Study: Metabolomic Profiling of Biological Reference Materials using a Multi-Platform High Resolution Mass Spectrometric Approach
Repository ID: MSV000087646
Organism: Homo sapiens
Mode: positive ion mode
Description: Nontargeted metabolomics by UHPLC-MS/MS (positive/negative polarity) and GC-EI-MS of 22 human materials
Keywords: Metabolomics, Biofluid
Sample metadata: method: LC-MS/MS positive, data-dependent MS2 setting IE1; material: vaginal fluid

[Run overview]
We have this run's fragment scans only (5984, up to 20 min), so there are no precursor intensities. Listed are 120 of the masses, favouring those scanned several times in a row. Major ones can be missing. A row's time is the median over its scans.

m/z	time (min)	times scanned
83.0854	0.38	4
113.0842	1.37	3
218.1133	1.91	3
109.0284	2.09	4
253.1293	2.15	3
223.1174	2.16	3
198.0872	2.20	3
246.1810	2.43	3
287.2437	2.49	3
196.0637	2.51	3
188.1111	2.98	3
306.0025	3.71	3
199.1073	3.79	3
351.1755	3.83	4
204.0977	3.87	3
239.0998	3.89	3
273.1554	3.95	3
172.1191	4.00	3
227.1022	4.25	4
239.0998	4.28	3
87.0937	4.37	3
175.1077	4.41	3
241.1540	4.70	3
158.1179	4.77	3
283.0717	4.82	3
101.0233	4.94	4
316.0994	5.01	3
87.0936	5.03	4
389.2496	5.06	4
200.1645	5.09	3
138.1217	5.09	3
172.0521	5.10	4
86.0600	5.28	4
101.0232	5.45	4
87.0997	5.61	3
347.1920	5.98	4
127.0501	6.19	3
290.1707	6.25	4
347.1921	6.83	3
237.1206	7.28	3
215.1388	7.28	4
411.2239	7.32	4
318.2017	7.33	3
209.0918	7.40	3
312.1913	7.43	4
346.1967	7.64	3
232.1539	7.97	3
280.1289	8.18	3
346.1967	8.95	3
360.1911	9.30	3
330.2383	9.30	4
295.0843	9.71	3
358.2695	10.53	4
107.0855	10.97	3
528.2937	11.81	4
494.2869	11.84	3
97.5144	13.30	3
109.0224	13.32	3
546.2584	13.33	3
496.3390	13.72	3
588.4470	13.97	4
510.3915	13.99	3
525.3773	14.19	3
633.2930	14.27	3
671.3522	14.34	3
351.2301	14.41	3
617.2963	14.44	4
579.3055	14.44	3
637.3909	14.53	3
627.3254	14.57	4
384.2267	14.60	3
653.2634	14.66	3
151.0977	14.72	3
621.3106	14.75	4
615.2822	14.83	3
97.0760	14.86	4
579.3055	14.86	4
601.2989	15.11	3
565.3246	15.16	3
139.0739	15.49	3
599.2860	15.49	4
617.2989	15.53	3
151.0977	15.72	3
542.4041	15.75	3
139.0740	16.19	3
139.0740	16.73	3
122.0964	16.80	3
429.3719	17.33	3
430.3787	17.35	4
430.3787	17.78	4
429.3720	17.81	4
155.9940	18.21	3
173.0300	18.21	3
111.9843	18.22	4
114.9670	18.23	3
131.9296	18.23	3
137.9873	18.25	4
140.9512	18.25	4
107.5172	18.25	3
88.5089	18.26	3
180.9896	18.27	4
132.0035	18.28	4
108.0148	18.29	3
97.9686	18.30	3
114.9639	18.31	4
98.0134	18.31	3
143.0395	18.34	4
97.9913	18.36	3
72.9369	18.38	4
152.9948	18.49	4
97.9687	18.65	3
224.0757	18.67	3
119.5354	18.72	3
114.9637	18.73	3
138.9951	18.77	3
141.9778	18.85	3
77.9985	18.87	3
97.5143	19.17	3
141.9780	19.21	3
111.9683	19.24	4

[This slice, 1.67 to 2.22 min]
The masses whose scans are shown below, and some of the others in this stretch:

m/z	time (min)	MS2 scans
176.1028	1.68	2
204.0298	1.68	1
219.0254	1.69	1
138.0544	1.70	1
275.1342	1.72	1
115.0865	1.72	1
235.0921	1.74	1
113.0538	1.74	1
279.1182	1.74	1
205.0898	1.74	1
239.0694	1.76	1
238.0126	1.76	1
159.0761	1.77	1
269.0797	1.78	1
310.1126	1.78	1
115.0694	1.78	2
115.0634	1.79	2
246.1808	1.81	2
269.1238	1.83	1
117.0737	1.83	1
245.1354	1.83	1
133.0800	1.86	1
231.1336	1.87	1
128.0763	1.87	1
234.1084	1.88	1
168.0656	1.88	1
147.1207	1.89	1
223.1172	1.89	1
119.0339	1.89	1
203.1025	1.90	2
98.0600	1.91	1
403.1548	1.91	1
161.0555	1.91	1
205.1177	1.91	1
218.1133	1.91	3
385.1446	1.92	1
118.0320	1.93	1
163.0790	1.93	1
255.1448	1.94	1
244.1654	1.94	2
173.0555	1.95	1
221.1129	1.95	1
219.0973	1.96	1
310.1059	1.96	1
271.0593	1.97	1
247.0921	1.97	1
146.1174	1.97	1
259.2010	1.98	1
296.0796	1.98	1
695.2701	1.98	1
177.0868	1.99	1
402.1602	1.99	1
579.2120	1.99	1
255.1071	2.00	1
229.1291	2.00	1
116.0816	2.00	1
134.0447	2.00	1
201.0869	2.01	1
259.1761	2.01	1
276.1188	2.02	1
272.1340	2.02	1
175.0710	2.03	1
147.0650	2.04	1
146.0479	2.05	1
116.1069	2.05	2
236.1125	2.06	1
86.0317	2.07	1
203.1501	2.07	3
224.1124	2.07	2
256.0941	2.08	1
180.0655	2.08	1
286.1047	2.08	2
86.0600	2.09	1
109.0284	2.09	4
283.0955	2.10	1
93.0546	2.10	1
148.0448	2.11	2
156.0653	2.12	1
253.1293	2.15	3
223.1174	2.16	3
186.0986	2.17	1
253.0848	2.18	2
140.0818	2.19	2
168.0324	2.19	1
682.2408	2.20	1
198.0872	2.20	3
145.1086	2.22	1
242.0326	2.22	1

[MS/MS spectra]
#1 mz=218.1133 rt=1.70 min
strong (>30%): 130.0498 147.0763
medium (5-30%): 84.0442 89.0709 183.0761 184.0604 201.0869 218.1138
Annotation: Alanyl-l-glutamine, C8H15N3O4, [M+H]+, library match (level 2). SMILES CC(N)C(=O)NC(CCC(N)=O)C(=O)O. (Carboxylic acids and derivatives).
Fragment ions: 218.1138 precursor; 201.0869 C8H13N2O4+ loss of NH3; 183.0761 C8H11N2O3+ loss of H2O + NH3; 147.0763 C5H11N2O3+ loss of C3H5NO; 130.0498 C5H8NO3+ from *C(CCC(N)=O)C(=O)O; 89.0709 C3H9N2O+; 84.0442 C4H6NO+

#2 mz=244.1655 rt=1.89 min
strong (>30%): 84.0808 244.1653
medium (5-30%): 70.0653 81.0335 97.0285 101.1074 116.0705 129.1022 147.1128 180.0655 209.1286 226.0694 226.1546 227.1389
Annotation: [M+H]+ of C11H21N3O3; a weak lead is Lysylproline, NCCCCC(N)C(=O)N1CCCC1C(=O)O or something close to it. Estimated probability 0.65. Likely class: Carboxylic acids and derivatives.
Fragment ions: 244.1653 precursor; 227.1389 C11H19N2O3+ loss of NH3; 226.1546 C11H20N3O2+ loss of H2O; 209.1286 C11H17N2O2+ loss of H2O + NH3; 147.1128 C6H15N2O2+ loss of C5H7NO; 129.1022 C6H13N2O+; 116.0705 C5H10NO2+; 101.1074 C5H13N2+; 97.0285 C5H5O2+; 84.0808 C5H10N+; 81.0335 C5H5O+; 70.0653 C4H8N+

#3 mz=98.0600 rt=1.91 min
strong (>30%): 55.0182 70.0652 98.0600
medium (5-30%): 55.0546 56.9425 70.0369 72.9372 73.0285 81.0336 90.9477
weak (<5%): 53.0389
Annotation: Ion formula C5H8NO+; adduct and structure open. Possibly formed in the source. Estimated probability 1.00.
Fragment ions: 98.0600 precursor; 81.0336 C5H5O+ loss of NH3; 70.0652 C4H8N+ loss of CO; 55.0546 C4H7+ loss of HNCO; 55.0182 C3H3O+ loss of C2H5N; 53.0389 C4H5+ loss of CH3NO

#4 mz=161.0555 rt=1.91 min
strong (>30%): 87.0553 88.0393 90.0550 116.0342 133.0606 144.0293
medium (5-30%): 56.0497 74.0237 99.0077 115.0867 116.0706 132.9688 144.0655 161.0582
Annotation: Ion C5H9N2O4+, likely [M+H]+ of C5H8N2O4; structure open. Estimated probability 0.89. Likely class: Carboxylic acids and derivatives.
Candidates for C5H8N2O4 [M+H]+, with the chance of each: 4-amino-2-formamido-4-oxobutanoic acid, NC(=O)CC(NC=O)C(=O)O, p=0.44; 2-amino-4-formamido-4-oxobutanoic acid, NC(CC(=O)NC=O)C(=O)O, p=0.04; not listed, p=0.52
Fragment ions: 144.0293 C5H6NO4+ loss of NH3; 133.0606 C4H9N2O3+ loss of CO; 116.0342 C4H6NO3+ loss of CH3NO; 99.0077 C4H3O3+ loss of CH6N2O; 90.0550 C3H8NO2+ loss of C2HNO2; 88.0393 C3H6NO2+ loss of C2H3NO2; 87.0553 C3H7N2O+ loss of C2H2O3; 74.0237 C2H4NO2+ loss of C3H5NO2; 56.0497 C3H6N+

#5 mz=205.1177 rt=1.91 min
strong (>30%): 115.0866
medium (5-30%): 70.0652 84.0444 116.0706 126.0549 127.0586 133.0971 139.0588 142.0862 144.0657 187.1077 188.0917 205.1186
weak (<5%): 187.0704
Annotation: Ion C8H17N2O4+, likely [M+H]+ of C8H16N2O4; structure open. Estimated probability 0.92. Likely class: Carboxylic acids and derivatives.
Fragment ions: 205.1186 precursor; 188.0917 C8H14NO4+ loss of NH3; 187.1077 C8H15N2O3+ loss of H2O; 144.0657 C6H10NO3+ loss of C2H7NO; 142.0862 C7H12NO2+ loss of CH5NO2; 133.0971 C5H13N2O2+ loss of C3H4O2; 126.0549 C6H8NO2+; 116.0706 C5H10NO2+ loss of C3H7NO2; 115.0866 C5H11N2O+ loss of C3H6O3; 84.0444 C4H6NO+; 70.0652 C4H8N+

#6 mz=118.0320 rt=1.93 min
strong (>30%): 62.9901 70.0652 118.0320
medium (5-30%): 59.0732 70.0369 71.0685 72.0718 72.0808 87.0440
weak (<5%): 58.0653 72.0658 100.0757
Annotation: Ion C4H8NOS+, likely [M+H]+ of C4H7NOS; structure open. Estimated probability 0.79.
Fragment ions: 118.0320 precursor; 70.0652 C4H8N+ loss of OS; 62.9901 CH3OS+ loss of C3H5N; 58.0653 C3H8N+ loss of COS

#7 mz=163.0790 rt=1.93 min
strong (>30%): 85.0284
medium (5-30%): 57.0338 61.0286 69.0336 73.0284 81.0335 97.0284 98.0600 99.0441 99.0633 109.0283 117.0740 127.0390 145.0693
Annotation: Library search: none. Tentative formulas, best first: C7H15O2S+ 0.47. Precursor loses H2O to 145.0693, CH2O2 to 117.0740, CH2O2 + H2O to 99.0633. Fragments with one fitting formula: 73.0284 C3H5O2+, 61.0286 C2H5O2+, 57.0338 C3H5O+.

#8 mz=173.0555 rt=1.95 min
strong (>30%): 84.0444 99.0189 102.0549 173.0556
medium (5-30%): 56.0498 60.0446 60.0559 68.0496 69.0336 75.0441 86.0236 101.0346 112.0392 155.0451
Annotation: Ion C6H9N2O4+, likely [M+H]+ of C6H8N2O4; structure open. Estimated probability 0.81.
Fragment ions: 173.0556 precursor; 155.0451 C6H7N2O3+ loss of H2O; 112.0392 C5H6NO2+ loss of CH3NO2; 102.0549 C4H8NO2+ loss of C2HNO2; 101.0346 C3H5N2O2+ loss of C3H4O2; 99.0189 C3H3N2O2+ loss of C3H6O2; 86.0236 C3H4NO2+ loss of C3H5NO2; 84.0444 C4H6NO+ loss of C2H3NO3; 75.0441 C3H7O2+ loss of C3H2N2O2; 69.0336 C4H5O+; 68.0496 C4H6N+; 60.0446 C2H6NO+; 56.0498 C3H6N+

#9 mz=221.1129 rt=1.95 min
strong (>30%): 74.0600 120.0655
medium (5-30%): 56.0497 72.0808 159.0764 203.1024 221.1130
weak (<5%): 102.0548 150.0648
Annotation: [M+H]+ of C8H16N2O5; a weak lead is threonyl-threonine, CC(O)C(N)C(=O)NC(C(=O)O)C(C)O or something close to it. Estimated probability 0.64. Likely class: Carboxylic acids and derivatives.
Fragment ions: 221.1130 precursor; 203.1024 C8H15N2O4+ loss of H2O; 159.0764 C6H11N2O3+ loss of C2H6O2; 120.0655 C4H10NO3+; 102.0548 C4H8NO2+; 74.0600 C3H8NO+; 72.0808 C4H10N+; 56.0497 C3H6N+

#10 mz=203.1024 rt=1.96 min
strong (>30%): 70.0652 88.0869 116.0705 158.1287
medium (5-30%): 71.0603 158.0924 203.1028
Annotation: Appears at about the same time as scan 9, and together they fit one molecule, C8H16N2O5, as [M+H]+ there and [M+H-H2O]+ here. So this ion is probably C8H15N2O4+.
Fragment ions: 203.1028 precursor; 116.0705 C5H10NO2+ loss of C3H5NO2; 71.0603 C3H7N2+; 70.0652 C4H8N+

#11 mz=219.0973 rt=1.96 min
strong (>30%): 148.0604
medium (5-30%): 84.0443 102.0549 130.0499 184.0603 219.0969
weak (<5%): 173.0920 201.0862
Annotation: Likely Alanine glutamate, CC(N)C(=O)NC(CCC(=O)O)C(=O)O or a close isomer (C8H14N2O5, [M+H]+). Estimated probability 0.81. Likely class: Carboxylic acids and derivatives.
Fragment ions: 219.0969 precursor; 201.0862 C8H13N2O4+ loss of H2O; 184.0603 C8H10NO4+ loss of H2O + NH3; 173.0920 C7H13N2O3+ loss of CH2O2; 148.0604 C5H10NO4+ loss of C3H5NO; 130.0499 C5H8NO3+ loss of C3H7NO2; 102.0549 C4H8NO2+; 84.0443 C4H6NO+

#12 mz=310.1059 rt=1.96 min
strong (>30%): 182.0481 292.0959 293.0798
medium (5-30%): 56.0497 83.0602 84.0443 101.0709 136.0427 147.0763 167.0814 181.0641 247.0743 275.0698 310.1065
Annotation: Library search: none. Tentative formulas, best first: C10H20N3O6S+ 0.66; C13H17ClN5O2+ 0.27. The first would be C10H19N3O6S as [M+H]+. Under C10H20N3O6S+: fragments: 293.0798 C10H17N2O6S+, 292.0959 C10H18N3O5S+, 275.0698 C10H15N2O5S+, 247.0743 C9H15N2O4S+, 182.0481 C5H12NO4S+, 181.0641 C5H13N2O3S+, 167.0814 C8H11N2O2+, 147.0763 C5H11N2O3+, 136.0427 C4H10NO2S+, 101.0709 C4H9N2O+, 84.0443 C4H6NO+, 83.0602 C4H7N2+, 56.0497 C3H6N+. Precursor loses NH3 to 293.0798, H2O to 292.0959.

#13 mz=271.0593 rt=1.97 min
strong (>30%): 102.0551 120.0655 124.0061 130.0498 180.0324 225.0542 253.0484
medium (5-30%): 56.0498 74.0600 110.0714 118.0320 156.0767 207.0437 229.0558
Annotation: Tentative composition C7H15N2O7S+. Estimated probability 0.79.
Fragment ions: 253.0484 C7H13N2O6S+ loss of H2O; 225.0542 C6H13N2O5S+ loss of CH2O2; 207.0437 C6H11N2O4S+ loss of CH2O2 + H2O; 180.0324 C5H10NO4S+ loss of C2H5NO3; 130.0498 C5H8NO3+; 124.0061 C2H6NO3S+; 120.0655 C4H10NO3+; 118.0320 C4H8NOS+; 102.0551 C4H8NO2+; 74.0600 C3H8NO+; 56.0498 C3H6N+

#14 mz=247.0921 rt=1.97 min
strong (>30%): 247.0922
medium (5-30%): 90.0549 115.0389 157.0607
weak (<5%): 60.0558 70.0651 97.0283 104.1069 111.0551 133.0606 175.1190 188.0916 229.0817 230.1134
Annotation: Ion formula C9H15N2O6+; adduct and structure open. Estimated probability 1.00.
Candidates, with the chance of each: 5,6-Dihydrouridine, O=C1CCN(C2OC(CO)C(O)C2O)C(=O)N1 as [M+H]+, p=0.14; CC(NC(=O)NC1OC(CO)C(O)C1O)C(=O)O as [M+H-H2O]+, p=0.11; not listed, p=0.75
Fragment ions: 247.0922 precursor; 229.0817 C9H13N2O5+ loss of H2O; 188.0916 C8H14NO4+ loss of CHNO2; 157.0607 C6H9N2O3+ loss of C3H6O3; 133.0606 C4H9N2O3+; 115.0389 C5H7O3+; 111.0551 C5H7N2O+; 97.0283 C5H5O2+; 90.0549 C3H8NO2+; 70.0651 C4H8N+

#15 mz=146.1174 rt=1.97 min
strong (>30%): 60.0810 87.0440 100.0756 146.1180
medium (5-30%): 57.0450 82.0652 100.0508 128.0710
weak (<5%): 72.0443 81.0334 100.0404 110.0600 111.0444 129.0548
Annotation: Ion formula C7H16NO2+; adduct and structure open. Estimated probability 1.00.
Candidates for C7H16NO2 [M]+, with the chance of each: Acetylcholine, CC(=O)OCC[N+](C)(C)C, p=0.39; Deoxycarnitine, C[N+](C)(C)CCCC(=O)O, p=0.13; not listed, p=0.48
Fragment ions: 146.1180 precursor; 100.0756 C5H10NO+ loss of C2H6O; 87.0440 C4H7O2+ loss of C3H9N; 82.0652 C5H8N+; 72.0443 C3H6NO+ loss of C4H10O; 60.0810 C3H10N+ loss of C4H6O2

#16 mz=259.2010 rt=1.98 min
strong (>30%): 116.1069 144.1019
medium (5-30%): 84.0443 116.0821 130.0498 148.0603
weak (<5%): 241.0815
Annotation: Tentative composition C13H27N2O3+. Estimated probability 0.64. Likely class: Carboxylic acids and derivatives.
Fragment ions: 144.1019 C7H14NO2+; 130.0498 C5H8NO3+; 116.1069 C6H14NO+; 84.0443 C4H6NO+

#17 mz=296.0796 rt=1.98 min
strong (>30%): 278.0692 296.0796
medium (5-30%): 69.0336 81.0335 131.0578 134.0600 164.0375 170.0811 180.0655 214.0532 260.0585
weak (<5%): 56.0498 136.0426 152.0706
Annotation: Tentative composition C10H18NO7S+. This ion alone may not settle the call. Estimated probability 0.63.
Fragment ions: 296.0796 precursor; 278.0692 C10H16NO6S+ loss of H2O; 260.0585 C10H14NO5S+ loss of 2 H2O; 214.0532 C9H12NO3S+; 180.0655 C9H10NO3+; 170.0811 C8H12NO3+; 164.0375 C5H10NO3S+; 152.0706 C8H10NO2+; 136.0426 C4H10NO2S+; 134.0600 C8H8NO+; 81.0335 C5H5O+; 69.0336 C4H5O+; 56.0498 C3H6N+

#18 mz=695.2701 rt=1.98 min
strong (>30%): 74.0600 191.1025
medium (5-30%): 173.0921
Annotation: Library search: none. Tentative formulas, best first: C25H47N2O20+ 0.73. Under C25H47N2O20+: fragments: 191.1025 C7H15N2O4+, 173.0921 C7H13N2O3+, 74.0600 C3H8NO+.

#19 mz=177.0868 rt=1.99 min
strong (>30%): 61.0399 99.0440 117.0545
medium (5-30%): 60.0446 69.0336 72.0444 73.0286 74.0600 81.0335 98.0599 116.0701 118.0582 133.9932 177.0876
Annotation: Ion formula C6H13N2O4+; adduct and structure open. Possibly formed in the source. Estimated probability 0.99.
Fragment ions: 177.0876 precursor; 117.0545 C5H9O3+ loss of CH4N2O; 116.0701 C5H10NO2+ loss of CH3NO2; 99.0440 C5H7O2+ loss of CH6N2O2; 98.0599 C5H8NO+ loss of CH5NO3; 81.0335 C5H5O+; 74.0600 C3H8NO+; 73.0286 C3H5O2+; 72.0444 C3H6NO+; 69.0336 C4H5O+; 60.0446 C2H6NO+

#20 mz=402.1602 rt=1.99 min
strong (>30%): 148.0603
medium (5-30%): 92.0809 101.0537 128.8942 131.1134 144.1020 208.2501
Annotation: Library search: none. Tentative formulas, best first: C14H28NO12+ 0.37. Fragments with one fitting formula: 148.0603 C5H10NO4+, 144.1020 C7H14NO2+.

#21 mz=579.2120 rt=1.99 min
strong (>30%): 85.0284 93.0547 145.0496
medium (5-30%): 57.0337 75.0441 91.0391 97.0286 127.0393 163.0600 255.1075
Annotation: Ion C21H39O18+, likely [M+H]+ of C21H38O18; structure open. Estimated probability 0.89. Likely class: Glycerolipids.
Fragment ions: 255.1075 C9H19O8+; 163.0600 C6H11O5+; 145.0496 C6H9O4+; 127.0393 C6H7O3+; 97.0286 C5H5O2+; 93.0547 C3H9O3+; 91.0391 C3H7O3+; 85.0284 C4H5O2+; 75.0441 C3H7O2+; 57.0337 C3H5O+

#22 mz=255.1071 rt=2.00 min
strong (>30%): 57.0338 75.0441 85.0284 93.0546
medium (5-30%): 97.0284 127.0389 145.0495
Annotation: [M+H]+ of C9H18O8; a weak lead is OCC(O)COC1OC(CO)C(O)C(O)C1O or something close to it. Estimated probability 0.50.
Candidates for C9H18O8 [M+H]+, with the chance of each: OCC(O)COC1OC(CO)C(O)C(O)C1O, p=0.30; 2-(alpha-galactosyl)glycerol, OCC(CO)OC1OC(CO)C(O)C(O)C1O, p=0.23; OCC(CO)OC1(O)COC(CO)C(O)C1O, p=0.05; not listed, p=0.42
Fragment ions: 145.0495 C6H9O4+; 127.0389 C6H7O3+; 97.0284 C5H5O2+; 93.0546 C3H9O3+; 85.0284 C4H5O2+; 75.0441 C3H7O2+; 57.0338 C3H5O+

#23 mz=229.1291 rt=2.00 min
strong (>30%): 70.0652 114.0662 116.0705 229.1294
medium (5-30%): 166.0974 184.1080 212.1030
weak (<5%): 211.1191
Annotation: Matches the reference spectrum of N(delta)-(5-Methyl-4-oxo-2-imidazolin-2-yl)ornithine. Formula C9H16N4O3, ion [M+H]+, structure N1=C(NCCCC(N)C(=O)O)NC(=O)C1C. The isomer Cc1[nH]c(NCCCC(N)C(=O)O)nc1O fits about as well. Belongs to Organic acids and derivatives > Carboxylic acids and derivatives.
Fragment ions: 229.1294 precursor; 212.1030 C9H14N3O3+ loss of NH3; 211.1191 C9H15N4O2+ loss of H2O; 184.1080 C8H14N3O2+ loss of CH3NO; 166.0974 C8H12N3O+ loss of CH5NO2; 116.0705 C5H10NO2+; 114.0662 C4H8N3O+; 70.0652 C4H8N+

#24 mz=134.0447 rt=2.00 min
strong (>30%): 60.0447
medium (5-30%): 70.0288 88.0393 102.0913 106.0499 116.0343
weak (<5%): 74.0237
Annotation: Ion C4H8NO4+, likely [M+H]+ of C4H7NO4; structure open. Estimated probability 0.95. Likely class: Carboxylic acids and derivatives.
Candidates for C4H7NO4 [M+H]+, with the chance of each: 2-formamido-3-hydroxypropanoic acid, O=CNC(CO)C(=O)O (in silico), p=0.07; 2-amino-3-formyloxypropanoic acid, NC(COC=O)C(=O)O, p=0.06; 3-amino-4-hydroxy-2-oxobutanoic acid, NC(CO)C(=O)C(=O)O, p=0.05; not listed, p=0.82
Fragment ions: 116.0343 C4H6NO3+ loss of H2O; 106.0499 C3H8NO3+ loss of CO; 88.0393 C3H6NO2+ loss of CH2O2; 74.0237 C2H4NO2+ loss of C2H4O2; 70.0288 C3H4NO+ loss of CH2O2 + H2O; 60.0447 C2H6NO+ loss of C2H2O3

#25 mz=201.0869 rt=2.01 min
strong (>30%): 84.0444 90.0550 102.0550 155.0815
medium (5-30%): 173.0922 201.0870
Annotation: Elutes with scan 11, and together they fit one molecule, C8H14N2O5, as [M+H]+ there and [M+H-H2O]+ here. The ion is then C8H13N2O4+.
Fragment ions: 201.0870 precursor; 173.0922 C7H13N2O3+ loss of CO; 155.0815 C7H11N2O2+ loss of CH2O2; 90.0550 C3H8NO2+; 84.0444 C4H6NO+

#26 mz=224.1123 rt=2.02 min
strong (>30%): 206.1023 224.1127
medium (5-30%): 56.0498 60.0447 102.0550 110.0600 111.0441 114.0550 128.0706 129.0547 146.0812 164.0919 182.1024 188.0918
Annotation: Ion C8H18NO6+, likely [M+H]+ of C8H17NO6; structure open. Estimated probability 1.00. Likely class: Organooxygen compounds.
Candidates for C8H17NO6 [M+H]+, with the chance of each: N-(1,3,4,5,6-pentahydroxyhexan-2-yl)acetamide, CC(=O)NC(CO)C(O)C(O)C(O)CO, p=0.45; N-[(2S,3R,4R,5R)-2,3,4,5,6-pentahydroxyhexyl]acetamide, CC(=O)NCC(O)C(O)C(O)C(O)CO, p=0.10; CC(=O)NC(CO)C(O)C(CO)OCO, p=0.04; not listed, p=0.41
Fragment ions: 224.1127 precursor; 206.1023 C8H16NO5+ loss of H2O; 188.0918 C8H14NO4+ loss of 2 H2O; 182.1024 C6H16NO5+ loss of C2H2O; 164.0919 C6H14NO4+ loss of C2H4O2; 146.0812 C6H12NO3+ loss of C2H6O3; 129.0547 C6H9O3+; 128.0706 C6H10NO2+; 114.0550 C5H8NO2+; 111.0441 C6H7O2+; 110.0600 C6H8NO+; 102.0550 C4H8NO2+; 60.0447 C2H6NO+; 56.0498 C3H6N+

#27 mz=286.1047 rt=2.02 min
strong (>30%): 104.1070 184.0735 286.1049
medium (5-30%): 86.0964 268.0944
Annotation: Ion formula C9H21NO7P+; adduct and structure open. Estimated probability 0.99. Likely class: Glycerophospholipids.
Candidates, with the chance of each: alpha-lysophosphatidylcholine, C[N+](C)(C)CCOP(=O)(O)OCC(CO)OC=O as [M+H]+, p=0.23; C[N+](C)(C)CCOP(=O)([O-])OCC(O)COC=O as [M+H]+ (in silico), p=0.14; not listed, p=0.63
Fragment ions: 286.1049 precursor; 268.0944 C9H19NO6P+ loss of H2O; 184.0735 C5H15NO4P+; 104.1070 C5H14NO+; 86.0964 C5H12N+

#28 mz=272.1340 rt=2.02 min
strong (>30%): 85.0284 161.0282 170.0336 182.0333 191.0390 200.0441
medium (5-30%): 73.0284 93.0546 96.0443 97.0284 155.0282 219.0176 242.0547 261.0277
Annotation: Appears at about the same time as scan 22, and the two masses fit one molecule, C9H18O8, as [M+H]+ there and [M+NH4]+ here. That would make the ion C9H22NO8+.

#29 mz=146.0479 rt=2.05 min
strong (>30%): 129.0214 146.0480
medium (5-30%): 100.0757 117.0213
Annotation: Ion C5H9ClN3+, likely [M+H]+ of C5H8ClN3; structure open. Estimated probability 0.98.
Candidates for C5H8ClN3 [M+H]+, with the chance of each: 2-(4-chloro-1H-imidazol-5-yl)ethanamine, NCCc1[nH]cnc1Cl, p=0.13; not listed, p=0.87
Fragment ions: 146.0480 precursor; 129.0214 C5H6ClN2+ loss of NH3; 117.0213 C4H6ClN2+ loss of CH3N

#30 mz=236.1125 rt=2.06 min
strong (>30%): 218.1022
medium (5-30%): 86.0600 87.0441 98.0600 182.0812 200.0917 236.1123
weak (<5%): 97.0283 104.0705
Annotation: Ion C9H18NO6+, likely [M+H]+ of C9H17NO6; structure open. Estimated probability 0.99. Likely class: Carboxylic acids and derivatives.
Fragment ions: 236.1123 precursor; 218.1022 C9H16NO5+ loss of H2O; 200.0917 C9H14NO4+ loss of 2 H2O; 182.0812 C9H12NO3+ loss of 3 H2O; 104.0705 C4H10NO2+; 98.0600 C5H8NO+; 97.0283 C5H5O2+; 87.0441 C4H7O2+; 86.0600 C4H8NO+

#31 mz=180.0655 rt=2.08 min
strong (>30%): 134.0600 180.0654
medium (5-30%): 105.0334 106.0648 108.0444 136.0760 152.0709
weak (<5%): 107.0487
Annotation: Ion C9H10NO3+, likely [M+H]+ of C9H9NO3; structure open. Estimated probability 0.94.
Fragment ions: 180.0654 precursor; 152.0709 C8H10NO2+ loss of CO; 136.0760 C8H10NO+ loss of CO2; 134.0600 C8H8NO+ loss of CH2O2; 108.0444 C6H6NO+ loss of C3H4O2; 107.0487 C7H7O+ loss of C2H3NO2; 106.0648 C7H8N+ loss of C2H2O3; 105.0334 C7H5O+ loss of C2H5NO2

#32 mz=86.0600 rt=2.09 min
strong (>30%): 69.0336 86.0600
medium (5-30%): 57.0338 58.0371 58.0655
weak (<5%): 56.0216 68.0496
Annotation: Ion formula C4H8NO+; adduct and structure open. Estimated probability 1.00.
Fragment ions: 86.0600 precursor; 69.0336 C4H5O+ loss of NH3; 68.0496 C4H6N+ loss of H2O; 58.0655 C3H8N+ loss of CO; 57.0338 C3H5O+ loss of CH3N

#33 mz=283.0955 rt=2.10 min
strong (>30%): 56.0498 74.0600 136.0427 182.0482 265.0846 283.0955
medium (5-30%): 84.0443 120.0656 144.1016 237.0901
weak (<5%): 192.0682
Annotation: Ion C9H19N2O6S+, likely [M+H]+ of C9H18N2O6S; structure open. Estimated probability 1.00. Likely class: Carboxylic acids and derivatives.
Candidates for C9H18N2O6S [M+H]+, with the chance of each: CC(O)C(N)C(=O)NC(CCS(C)(=O)=O)C(=O)O (in silico), p=0.20; not listed, p=0.80
Fragment ions: 283.0955 precursor; 265.0846 C9H17N2O5S+ loss of H2O; 237.0901 C8H17N2O4S+ loss of CH2O2; 192.0682 C7H14NO3S+ loss of C2H5NO3; 182.0482 C5H12NO4S+; 144.1016 C7H14NO2+; 136.0427 C4H10NO2S+; 120.0656 C4H10NO3+; 84.0443 C4H6NO+; 74.0600 C3H8NO+; 56.0498 C3H6N+

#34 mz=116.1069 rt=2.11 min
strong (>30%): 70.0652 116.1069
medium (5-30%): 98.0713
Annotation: Ion formula C6H14NO+; adduct and structure open. Estimated probability 1.00.
Candidates for C6H14NO [M]+, with the chance of each: Acetonyltrimethylammonium, CC(=O)C[N+](C)(C)C, p=0.34; not listed, p=0.66
Fragment ions: 116.1069 precursor; 70.0652 C4H8N+ loss of C2H6O

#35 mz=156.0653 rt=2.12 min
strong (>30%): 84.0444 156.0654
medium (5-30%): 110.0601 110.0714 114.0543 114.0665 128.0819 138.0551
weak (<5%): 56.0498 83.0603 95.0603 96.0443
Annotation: Ion formula C7H10NO3+; adduct and structure open. Estimated probability 0.99.
Fragment ions: 156.0654 precursor; 138.0551 C7H8NO2+ loss of H2O; 114.0543 C5H8NO2+ loss of C2H2O; 110.0601 C6H8NO+ loss of CH2O2; 96.0443 C5H6NO+ loss of C2H4O2; 84.0444 C4H6NO+ loss of C3H4O2; 56.0498 C3H6N+

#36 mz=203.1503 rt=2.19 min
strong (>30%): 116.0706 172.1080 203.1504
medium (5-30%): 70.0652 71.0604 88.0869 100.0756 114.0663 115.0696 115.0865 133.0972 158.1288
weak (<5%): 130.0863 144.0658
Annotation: [M+H]+ of C8H18N4O2: Symmetric dimethylarginine, CN=C(NC)NCCCC(N)C(=O)O. Estimated probability 0.93. Likely class: Carboxylic acids and derivatives.
Candidates for C8H18N4O2 [M+H]+, with the chance of each: Symmetric dimethylarginine, CN=C(NC)NCCCC(N)C(=O)O, p=0.93; not listed, p=0.07
Fragment ions: 203.1504 precursor; 172.1080 C7H14N3O2+ loss of CH5N; 158.1288 C7H16N3O+ loss of CH3NO; 133.0972 C5H13N2O2+ from *NCCCC(N)C(=O)O; 130.0863 C6H12NO2+ loss of C2H7N3; 116.0706 C5H10NO2+ from *CCCC(N)C(=O)O; 115.0865 C5H11N2O+ loss of C3H8N2O; 114.0663 C4H8N3O+ loss of C4H11NO; 100.0756 C5H10NO+; 88.0869 C3H10N3+; 71.0604 C3H7N2+; 70.0652 C4H8N+

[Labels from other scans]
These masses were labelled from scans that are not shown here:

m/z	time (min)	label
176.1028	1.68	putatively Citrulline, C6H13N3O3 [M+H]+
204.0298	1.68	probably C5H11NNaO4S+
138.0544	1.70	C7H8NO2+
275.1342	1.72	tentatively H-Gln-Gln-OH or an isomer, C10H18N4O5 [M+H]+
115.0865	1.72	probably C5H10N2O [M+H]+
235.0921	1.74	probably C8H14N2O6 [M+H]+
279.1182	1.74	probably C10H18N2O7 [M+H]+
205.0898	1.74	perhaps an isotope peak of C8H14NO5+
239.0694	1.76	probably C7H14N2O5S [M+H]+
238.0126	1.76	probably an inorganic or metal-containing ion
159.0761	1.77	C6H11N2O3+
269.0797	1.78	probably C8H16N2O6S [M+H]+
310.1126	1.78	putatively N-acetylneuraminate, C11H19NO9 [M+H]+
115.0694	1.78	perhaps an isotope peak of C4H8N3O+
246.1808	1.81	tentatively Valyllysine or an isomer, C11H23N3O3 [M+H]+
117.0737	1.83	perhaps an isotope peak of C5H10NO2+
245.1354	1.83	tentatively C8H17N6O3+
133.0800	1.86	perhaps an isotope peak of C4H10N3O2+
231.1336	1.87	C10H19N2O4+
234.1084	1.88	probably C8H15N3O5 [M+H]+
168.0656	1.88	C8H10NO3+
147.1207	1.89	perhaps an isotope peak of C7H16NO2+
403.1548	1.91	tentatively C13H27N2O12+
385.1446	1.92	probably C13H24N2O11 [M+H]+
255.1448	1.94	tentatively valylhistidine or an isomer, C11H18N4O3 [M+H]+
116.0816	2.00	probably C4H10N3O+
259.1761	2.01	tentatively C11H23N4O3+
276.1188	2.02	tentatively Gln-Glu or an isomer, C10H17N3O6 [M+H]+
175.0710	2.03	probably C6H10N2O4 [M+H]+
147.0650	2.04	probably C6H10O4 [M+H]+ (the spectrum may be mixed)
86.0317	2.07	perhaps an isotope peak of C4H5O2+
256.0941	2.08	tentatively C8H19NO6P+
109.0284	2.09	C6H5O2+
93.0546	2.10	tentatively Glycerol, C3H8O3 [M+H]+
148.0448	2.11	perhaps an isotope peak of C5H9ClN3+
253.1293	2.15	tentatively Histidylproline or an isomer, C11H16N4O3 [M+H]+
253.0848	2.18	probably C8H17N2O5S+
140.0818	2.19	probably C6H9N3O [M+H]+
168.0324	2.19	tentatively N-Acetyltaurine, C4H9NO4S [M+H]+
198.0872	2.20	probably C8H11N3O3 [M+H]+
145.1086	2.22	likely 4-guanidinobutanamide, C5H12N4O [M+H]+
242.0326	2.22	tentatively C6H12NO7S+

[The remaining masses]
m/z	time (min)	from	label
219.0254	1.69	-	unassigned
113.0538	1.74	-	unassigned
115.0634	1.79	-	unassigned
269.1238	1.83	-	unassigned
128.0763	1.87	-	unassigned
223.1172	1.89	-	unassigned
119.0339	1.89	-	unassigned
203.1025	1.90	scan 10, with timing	probably [M+H-H2O]+ of the molecule that gives 221.1129 (tentatively threonyl-threonine or an isomer)
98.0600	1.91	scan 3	C5H8NO+
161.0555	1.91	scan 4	probably C5H8N2O4 [M+H]+
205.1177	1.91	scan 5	probably C8H16N2O4 [M+H]+
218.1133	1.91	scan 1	putatively Alanyl-l-glutamine, C8H15N3O4 [M+H]+
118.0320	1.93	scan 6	probably C4H7NOS [M+H]+
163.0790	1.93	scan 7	unassigned
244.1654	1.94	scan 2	tentatively Lysylproline or an isomer, C11H21N3O3 [M+H]+
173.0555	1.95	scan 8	probably C6H8N2O4 [M+H]+
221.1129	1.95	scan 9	tentatively threonyl-threonine or an isomer, C8H16N2O5 [M+H]+
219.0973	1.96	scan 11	likely Alanine glutamate or an isomer, C8H14N2O5 [M+H]+
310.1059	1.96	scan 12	unassigned
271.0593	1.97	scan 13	tentatively C7H15N2O7S+
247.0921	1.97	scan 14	C9H15N2O6+
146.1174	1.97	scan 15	C7H16NO2+
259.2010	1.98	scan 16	tentatively C13H27N2O3+
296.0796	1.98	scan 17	tentatively C10H18NO7S+
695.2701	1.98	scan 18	unassigned
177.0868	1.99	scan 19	C6H13N2O4+
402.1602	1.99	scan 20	unassigned
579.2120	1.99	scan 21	probably C21H38O18 [M+H]+
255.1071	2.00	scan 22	tentatively OCC(O)COC1OC(CO)C(O)C(O)C1O or an isomer, C9H18O8 [M+H]+
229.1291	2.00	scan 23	putatively N(delta)-(5-Methyl-4-oxo-2-imidazolin-2-yl)ornithine or an isomer, C9H16N4O3 [M+H]+
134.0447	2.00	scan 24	probably C4H7NO4 [M+H]+
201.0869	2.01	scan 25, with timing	probably [M+H-H2O]+ of the molecule that gives 219.0973 (likely Alanine glutamate or an isomer)
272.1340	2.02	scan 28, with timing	probably [M+NH4]+ of the molecule that gives 255.1071 (tentatively OCC(O)COC1OC(CO)C(O)C(O)C1O or an isomer)
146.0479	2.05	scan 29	probably C5H8ClN3 [M+H]+
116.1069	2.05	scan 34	C6H14NO+
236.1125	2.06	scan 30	probably C9H17NO6 [M+H]+
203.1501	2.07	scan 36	Symmetric dimethylarginine, C8H18N4O2 [M+H]+
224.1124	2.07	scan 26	probably C8H17NO6 [M+H]+
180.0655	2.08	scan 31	probably C9H9NO3 [M+H]+
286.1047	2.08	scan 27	C9H21NO7P+
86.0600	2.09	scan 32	C4H8NO+
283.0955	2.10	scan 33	probably C9H18N2O6S [M+H]+
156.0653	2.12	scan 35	C7H10NO3+
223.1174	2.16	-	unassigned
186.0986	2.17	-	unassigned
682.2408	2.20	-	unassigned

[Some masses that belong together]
- At 1.95 min, 2 masses probably come from one molecule, tentatively threonyl-threonine or an isomer (C8H16N2O5): 221.1129 [M+H]+ and 203.1025 [M+H-H2O]+.
- At 1.96 min, 2 masses probably come from one molecule, likely Alanine glutamate or an isomer (C8H14N2O5): 219.0973 [M+H]+ and 201.0869 [M+H-H2O]+.
- At 2.00 min, 2 masses probably come from one molecule, tentatively OCC(O)COC1OC(CO)C(O)C(O)C1O or an isomer (C9H18O8): 255.1071 [M+H]+ and 272.1340 [M+NH4]+.